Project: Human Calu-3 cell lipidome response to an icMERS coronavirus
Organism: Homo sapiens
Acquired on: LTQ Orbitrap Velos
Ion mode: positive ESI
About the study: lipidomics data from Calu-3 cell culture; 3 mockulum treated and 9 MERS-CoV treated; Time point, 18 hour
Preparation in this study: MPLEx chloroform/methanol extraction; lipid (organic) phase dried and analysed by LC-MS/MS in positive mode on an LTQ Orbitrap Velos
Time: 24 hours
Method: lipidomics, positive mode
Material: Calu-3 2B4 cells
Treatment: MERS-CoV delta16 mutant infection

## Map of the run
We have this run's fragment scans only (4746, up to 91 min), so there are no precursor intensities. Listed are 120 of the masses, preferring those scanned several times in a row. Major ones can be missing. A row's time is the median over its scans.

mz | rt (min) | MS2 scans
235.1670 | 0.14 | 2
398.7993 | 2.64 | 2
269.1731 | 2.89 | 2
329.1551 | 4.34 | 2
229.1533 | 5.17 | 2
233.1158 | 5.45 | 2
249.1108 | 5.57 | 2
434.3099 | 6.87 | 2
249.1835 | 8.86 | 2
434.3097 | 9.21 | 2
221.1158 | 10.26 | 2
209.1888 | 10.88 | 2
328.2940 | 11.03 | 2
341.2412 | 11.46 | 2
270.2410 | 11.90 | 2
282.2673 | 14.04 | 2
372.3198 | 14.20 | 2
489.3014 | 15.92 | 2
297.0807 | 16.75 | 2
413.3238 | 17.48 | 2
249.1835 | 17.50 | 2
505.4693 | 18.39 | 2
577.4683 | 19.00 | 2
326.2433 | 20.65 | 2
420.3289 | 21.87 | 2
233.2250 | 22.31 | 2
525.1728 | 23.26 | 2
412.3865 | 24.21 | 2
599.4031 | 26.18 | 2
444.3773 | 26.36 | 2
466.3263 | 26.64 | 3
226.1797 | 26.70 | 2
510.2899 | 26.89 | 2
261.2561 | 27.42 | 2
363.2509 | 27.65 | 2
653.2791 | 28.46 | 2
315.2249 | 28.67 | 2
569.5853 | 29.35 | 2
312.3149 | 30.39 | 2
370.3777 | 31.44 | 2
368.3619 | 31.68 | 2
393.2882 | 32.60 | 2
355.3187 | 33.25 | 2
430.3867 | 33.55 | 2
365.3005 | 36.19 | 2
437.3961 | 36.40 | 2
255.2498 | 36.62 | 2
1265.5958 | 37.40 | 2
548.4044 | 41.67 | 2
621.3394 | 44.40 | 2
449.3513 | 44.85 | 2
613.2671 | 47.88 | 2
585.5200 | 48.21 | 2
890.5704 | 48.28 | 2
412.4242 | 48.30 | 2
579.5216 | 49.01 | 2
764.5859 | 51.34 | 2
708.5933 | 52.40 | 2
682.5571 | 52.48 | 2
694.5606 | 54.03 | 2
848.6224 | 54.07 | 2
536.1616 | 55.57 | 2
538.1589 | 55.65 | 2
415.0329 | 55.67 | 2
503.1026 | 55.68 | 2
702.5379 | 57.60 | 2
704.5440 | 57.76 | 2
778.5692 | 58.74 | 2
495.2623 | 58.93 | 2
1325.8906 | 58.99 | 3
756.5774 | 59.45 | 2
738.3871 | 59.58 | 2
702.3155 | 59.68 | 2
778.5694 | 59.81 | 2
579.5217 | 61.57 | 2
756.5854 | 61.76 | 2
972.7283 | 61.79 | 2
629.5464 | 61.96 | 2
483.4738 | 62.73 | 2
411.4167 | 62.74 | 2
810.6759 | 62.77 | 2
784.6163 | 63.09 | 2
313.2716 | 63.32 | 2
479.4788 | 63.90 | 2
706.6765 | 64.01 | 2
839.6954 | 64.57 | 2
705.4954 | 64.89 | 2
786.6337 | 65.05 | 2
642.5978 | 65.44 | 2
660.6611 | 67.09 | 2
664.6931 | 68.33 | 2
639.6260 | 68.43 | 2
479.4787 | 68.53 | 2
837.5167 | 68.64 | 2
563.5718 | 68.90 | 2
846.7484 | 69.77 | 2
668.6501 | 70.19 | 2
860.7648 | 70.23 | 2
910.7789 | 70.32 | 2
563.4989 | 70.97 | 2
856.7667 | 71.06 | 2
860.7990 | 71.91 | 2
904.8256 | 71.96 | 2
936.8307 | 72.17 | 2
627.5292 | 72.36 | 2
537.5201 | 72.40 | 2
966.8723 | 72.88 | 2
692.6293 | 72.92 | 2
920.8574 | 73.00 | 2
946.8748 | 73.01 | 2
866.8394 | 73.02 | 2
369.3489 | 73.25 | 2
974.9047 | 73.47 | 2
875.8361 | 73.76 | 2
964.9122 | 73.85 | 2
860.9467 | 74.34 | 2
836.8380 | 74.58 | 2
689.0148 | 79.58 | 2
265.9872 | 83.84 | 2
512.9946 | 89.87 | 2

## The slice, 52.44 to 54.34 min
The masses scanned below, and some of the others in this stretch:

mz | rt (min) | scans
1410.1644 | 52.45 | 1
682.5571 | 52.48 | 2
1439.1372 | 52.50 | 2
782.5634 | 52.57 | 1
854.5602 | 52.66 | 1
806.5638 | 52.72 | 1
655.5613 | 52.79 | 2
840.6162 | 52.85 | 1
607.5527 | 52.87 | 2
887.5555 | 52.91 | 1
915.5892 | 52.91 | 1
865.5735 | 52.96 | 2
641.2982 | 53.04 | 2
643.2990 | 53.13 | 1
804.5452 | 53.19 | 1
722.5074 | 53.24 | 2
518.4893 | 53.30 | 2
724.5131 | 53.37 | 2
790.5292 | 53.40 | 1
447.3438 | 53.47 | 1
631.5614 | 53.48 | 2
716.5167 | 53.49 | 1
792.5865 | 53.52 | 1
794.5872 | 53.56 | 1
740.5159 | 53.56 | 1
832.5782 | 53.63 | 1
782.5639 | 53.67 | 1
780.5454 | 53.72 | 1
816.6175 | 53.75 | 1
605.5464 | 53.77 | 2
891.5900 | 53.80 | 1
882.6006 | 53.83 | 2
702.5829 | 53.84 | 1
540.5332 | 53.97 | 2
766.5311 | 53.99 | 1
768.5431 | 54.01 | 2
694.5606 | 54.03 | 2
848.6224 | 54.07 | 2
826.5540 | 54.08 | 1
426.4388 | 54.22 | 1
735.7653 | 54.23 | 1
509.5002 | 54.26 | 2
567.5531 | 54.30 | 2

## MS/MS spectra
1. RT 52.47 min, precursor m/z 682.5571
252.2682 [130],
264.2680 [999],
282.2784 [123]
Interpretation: Likely the lipid HexCer 34:1;O2 (C40H77NO8, [M+H-H2O]+). Estimated probability 0.81.
Peak assignments: 282.2784: C18H36NO+ | 264.2680: C18H34N+ | 252.2682: C17H34N+

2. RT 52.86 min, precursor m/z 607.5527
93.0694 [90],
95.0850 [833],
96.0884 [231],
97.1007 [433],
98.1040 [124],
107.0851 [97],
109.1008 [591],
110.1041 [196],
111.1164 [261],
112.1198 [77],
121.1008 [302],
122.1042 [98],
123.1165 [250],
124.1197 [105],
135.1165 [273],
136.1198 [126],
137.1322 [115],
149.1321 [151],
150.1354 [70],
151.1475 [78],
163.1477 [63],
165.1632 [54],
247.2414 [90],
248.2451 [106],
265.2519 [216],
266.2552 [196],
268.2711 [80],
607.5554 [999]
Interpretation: Low-mass fragments fit 165.1632 C12H21+, 163.1477 C12H19+, 151.1475 C11H19+, 149.1321 C11H17+, 137.1322 C10H17+, 135.1165 C10H15+, 123.1165 C9H15+, 121.1008 C9H13+, 111.1164 C8H15+, 109.1008 C8H13+, 107.0851 C8H11+, 97.1007 C7H13+, 95.0850 C7H11+, 93.0694 C7H9+. Formula candidates: C41H71N2O+, score 0.14. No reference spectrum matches.

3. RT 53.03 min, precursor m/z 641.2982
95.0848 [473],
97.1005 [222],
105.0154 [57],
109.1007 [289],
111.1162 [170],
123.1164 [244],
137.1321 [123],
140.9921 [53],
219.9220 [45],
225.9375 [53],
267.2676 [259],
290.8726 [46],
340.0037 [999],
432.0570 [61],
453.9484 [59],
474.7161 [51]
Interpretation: Low-mass fragments fit 137.1321 C10H17+, 123.1164 C9H15+, 111.1162 C8H15+, 109.1007 C8H13+, 97.1005 C7H13+, 95.0848 C7H11+. Formula: undetermined. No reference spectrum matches.

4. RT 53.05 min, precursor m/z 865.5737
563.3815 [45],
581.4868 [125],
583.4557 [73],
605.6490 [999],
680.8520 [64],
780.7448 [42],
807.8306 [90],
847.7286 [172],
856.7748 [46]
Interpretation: Ion formula probably C45H86O13P+. Another ion of the same compound would help confirm this. Some main peaks are unassigned, so the spectrum may be mixed.

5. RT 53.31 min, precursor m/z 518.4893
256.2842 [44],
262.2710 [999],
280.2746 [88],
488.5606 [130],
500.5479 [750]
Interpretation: The ion is C34H64NO2+. A better scan would help confirm this. Some main peaks are unassigned, so the spectrum may be mixed.

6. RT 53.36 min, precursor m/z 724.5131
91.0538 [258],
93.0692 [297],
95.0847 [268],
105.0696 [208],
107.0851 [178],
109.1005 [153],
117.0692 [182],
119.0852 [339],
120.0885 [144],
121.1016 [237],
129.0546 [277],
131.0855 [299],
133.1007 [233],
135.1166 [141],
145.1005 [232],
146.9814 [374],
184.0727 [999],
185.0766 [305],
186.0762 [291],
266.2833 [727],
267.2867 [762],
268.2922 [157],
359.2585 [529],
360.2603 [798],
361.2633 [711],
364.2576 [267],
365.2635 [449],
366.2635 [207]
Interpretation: The ion is C41H73NO7P+. Estimated probability 0.93. Likely class: Glycerophospholipids. The selected precursor is its M+2 isotope peak.

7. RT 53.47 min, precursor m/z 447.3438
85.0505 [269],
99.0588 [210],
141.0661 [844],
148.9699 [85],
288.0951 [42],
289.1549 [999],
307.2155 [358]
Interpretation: Ion formula probably C28H47O4+. A better scan would help confirm this. Some main peaks are unassigned, so the spectrum may be mixed.

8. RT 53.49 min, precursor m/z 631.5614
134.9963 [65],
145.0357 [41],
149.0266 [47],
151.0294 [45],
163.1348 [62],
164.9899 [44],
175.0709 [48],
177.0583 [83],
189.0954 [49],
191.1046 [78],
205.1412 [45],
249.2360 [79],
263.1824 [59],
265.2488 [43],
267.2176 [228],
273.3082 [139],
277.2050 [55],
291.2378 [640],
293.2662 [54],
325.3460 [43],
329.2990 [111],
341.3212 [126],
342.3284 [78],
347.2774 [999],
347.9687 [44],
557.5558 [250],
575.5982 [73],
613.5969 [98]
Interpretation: Ion formula probably C41H75O4+. A better scan would help confirm this.

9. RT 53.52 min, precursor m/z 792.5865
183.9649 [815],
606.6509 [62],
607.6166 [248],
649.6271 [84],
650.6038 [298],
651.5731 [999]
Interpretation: Ion formula probably C46H83NO7P+. A better scan would help confirm this.

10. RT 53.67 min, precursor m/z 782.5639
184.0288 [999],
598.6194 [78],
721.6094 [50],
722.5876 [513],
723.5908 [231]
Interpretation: Ion formula probably C44H81NO8P+. Estimated probability 0.80. Likely class: Glycerophospholipids.
Peak assignments: 184.0288: C8H9O3P+•

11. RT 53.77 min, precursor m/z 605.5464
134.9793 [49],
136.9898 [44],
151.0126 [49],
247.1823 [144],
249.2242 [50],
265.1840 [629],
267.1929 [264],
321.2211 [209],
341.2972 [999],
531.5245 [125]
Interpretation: Ion formula probably C39H73O4+.

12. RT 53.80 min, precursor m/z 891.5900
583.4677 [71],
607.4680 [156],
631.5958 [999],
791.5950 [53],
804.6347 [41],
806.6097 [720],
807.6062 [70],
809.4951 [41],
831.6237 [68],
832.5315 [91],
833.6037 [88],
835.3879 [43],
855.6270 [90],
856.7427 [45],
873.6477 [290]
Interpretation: Ion formula probably C47H88O13P+. Another ion of the same compound would help confirm this.

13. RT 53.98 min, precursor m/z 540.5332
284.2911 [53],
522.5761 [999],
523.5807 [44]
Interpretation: Likely inorganic or metal-containing ion. Estimated probability 0.65.

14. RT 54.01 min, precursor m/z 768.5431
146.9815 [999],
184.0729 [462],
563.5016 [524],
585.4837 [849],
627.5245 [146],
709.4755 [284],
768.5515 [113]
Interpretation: Ion formula probably C41H80NNaO8P+. Estimated probability 0.74. Likely class: Glycerophospholipids.
Peak assignments: 768.5515: C41H80NNaO8P+ (precursor) | 709.4755: C38H71NaO8P+ (loss of C3H9N) | 146.9815: C2H5NaO4P+

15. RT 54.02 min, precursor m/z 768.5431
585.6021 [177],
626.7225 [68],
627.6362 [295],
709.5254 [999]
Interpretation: Ion formula probably C41H80NNaO8P+. A better scan would help confirm this. Some main peaks are unassigned, so the spectrum may be mixed.

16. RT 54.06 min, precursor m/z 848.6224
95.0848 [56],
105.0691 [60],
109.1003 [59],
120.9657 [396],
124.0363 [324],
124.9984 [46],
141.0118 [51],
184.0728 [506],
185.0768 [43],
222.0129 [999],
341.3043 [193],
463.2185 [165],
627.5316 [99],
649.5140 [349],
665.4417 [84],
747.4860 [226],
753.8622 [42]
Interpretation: Low-mass fragments fit 109.1003 C8H13+, 105.0691 C8H9+, 95.0848 C7H11+. Formula: undetermined. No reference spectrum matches.

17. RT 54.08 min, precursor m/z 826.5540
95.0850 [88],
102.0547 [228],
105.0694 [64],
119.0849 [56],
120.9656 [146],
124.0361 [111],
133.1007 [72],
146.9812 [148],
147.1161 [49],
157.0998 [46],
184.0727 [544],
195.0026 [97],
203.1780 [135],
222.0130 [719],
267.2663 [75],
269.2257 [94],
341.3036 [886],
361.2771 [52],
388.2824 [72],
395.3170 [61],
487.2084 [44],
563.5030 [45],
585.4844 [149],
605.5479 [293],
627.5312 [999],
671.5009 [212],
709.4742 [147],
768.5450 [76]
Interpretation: Low-mass fragments fit 133.1007 C10H13+, 119.0849 C9H11+, 105.0694 C8H9+, 102.0547 C4H8NO2+, 95.0850 C7H11+. Formula: undetermined. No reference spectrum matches.

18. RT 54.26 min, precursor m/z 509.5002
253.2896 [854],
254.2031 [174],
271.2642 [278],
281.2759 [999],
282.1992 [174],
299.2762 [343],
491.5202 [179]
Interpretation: The ion is C32H65N2O2+. A better scan would help confirm this. Some main peaks are unassigned, so the spectrum may be mixed.

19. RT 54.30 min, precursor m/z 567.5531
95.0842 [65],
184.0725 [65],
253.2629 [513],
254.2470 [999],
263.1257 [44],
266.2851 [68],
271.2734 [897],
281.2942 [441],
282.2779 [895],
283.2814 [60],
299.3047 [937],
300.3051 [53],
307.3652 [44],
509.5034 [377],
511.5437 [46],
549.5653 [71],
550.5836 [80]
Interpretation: Likely inorganic or metal-containing ion. A better scan would help confirm this. Estimated probability 0.77.

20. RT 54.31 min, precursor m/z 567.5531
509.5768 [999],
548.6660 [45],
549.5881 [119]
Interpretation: Likely inorganic or metal-containing ion. Estimated probability 0.65.

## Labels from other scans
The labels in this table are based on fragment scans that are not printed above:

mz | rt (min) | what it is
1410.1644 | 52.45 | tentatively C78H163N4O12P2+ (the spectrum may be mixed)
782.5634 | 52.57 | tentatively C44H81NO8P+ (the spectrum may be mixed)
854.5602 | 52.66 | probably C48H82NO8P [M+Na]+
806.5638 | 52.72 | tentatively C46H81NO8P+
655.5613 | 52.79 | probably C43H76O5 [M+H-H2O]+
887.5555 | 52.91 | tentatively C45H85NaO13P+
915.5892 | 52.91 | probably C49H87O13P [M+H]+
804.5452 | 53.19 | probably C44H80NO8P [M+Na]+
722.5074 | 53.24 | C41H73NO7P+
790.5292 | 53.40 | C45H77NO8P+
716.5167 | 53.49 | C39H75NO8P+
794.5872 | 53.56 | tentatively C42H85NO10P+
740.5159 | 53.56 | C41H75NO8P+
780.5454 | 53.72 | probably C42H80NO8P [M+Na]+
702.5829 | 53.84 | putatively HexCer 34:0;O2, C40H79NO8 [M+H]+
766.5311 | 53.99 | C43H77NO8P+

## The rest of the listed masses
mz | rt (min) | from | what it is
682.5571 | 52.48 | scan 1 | likely HexCer 34:1;O2, C40H77NO8 [M+H-H2O]+
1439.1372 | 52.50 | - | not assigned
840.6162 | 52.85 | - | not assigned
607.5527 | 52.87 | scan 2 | not assigned
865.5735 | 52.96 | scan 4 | tentatively C45H86O13P+ (the spectrum may be mixed)
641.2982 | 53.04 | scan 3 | not assigned
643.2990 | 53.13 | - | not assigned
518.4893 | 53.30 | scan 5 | probably C34H64NO2+ (the spectrum may be mixed)
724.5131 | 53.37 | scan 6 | perhaps an isotope peak of C41H73NO7P+
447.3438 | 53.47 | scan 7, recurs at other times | tentatively C28H47O4+ (the spectrum may be mixed) (perhaps background, or a peak's tail)
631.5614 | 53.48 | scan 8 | tentatively C41H75O4+
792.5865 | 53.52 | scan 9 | tentatively C46H83NO7P+
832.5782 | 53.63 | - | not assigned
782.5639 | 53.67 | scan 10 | tentatively C44H81NO8P+
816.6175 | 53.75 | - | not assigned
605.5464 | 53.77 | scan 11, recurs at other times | tentatively C39H73O4+ (perhaps background, or a peak's tail)
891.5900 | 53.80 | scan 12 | tentatively C47H88O13P+
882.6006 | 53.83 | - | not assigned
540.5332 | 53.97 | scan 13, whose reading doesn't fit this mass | not assigned
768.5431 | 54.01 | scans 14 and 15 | tentatively C41H80NNaO8P+
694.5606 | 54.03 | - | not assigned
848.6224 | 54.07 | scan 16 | not assigned
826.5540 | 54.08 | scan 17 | not assigned
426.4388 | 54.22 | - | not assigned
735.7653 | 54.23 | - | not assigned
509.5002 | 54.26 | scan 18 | probably C32H65N2O2+ (the spectrum may be mixed)
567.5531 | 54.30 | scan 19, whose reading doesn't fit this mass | not assigned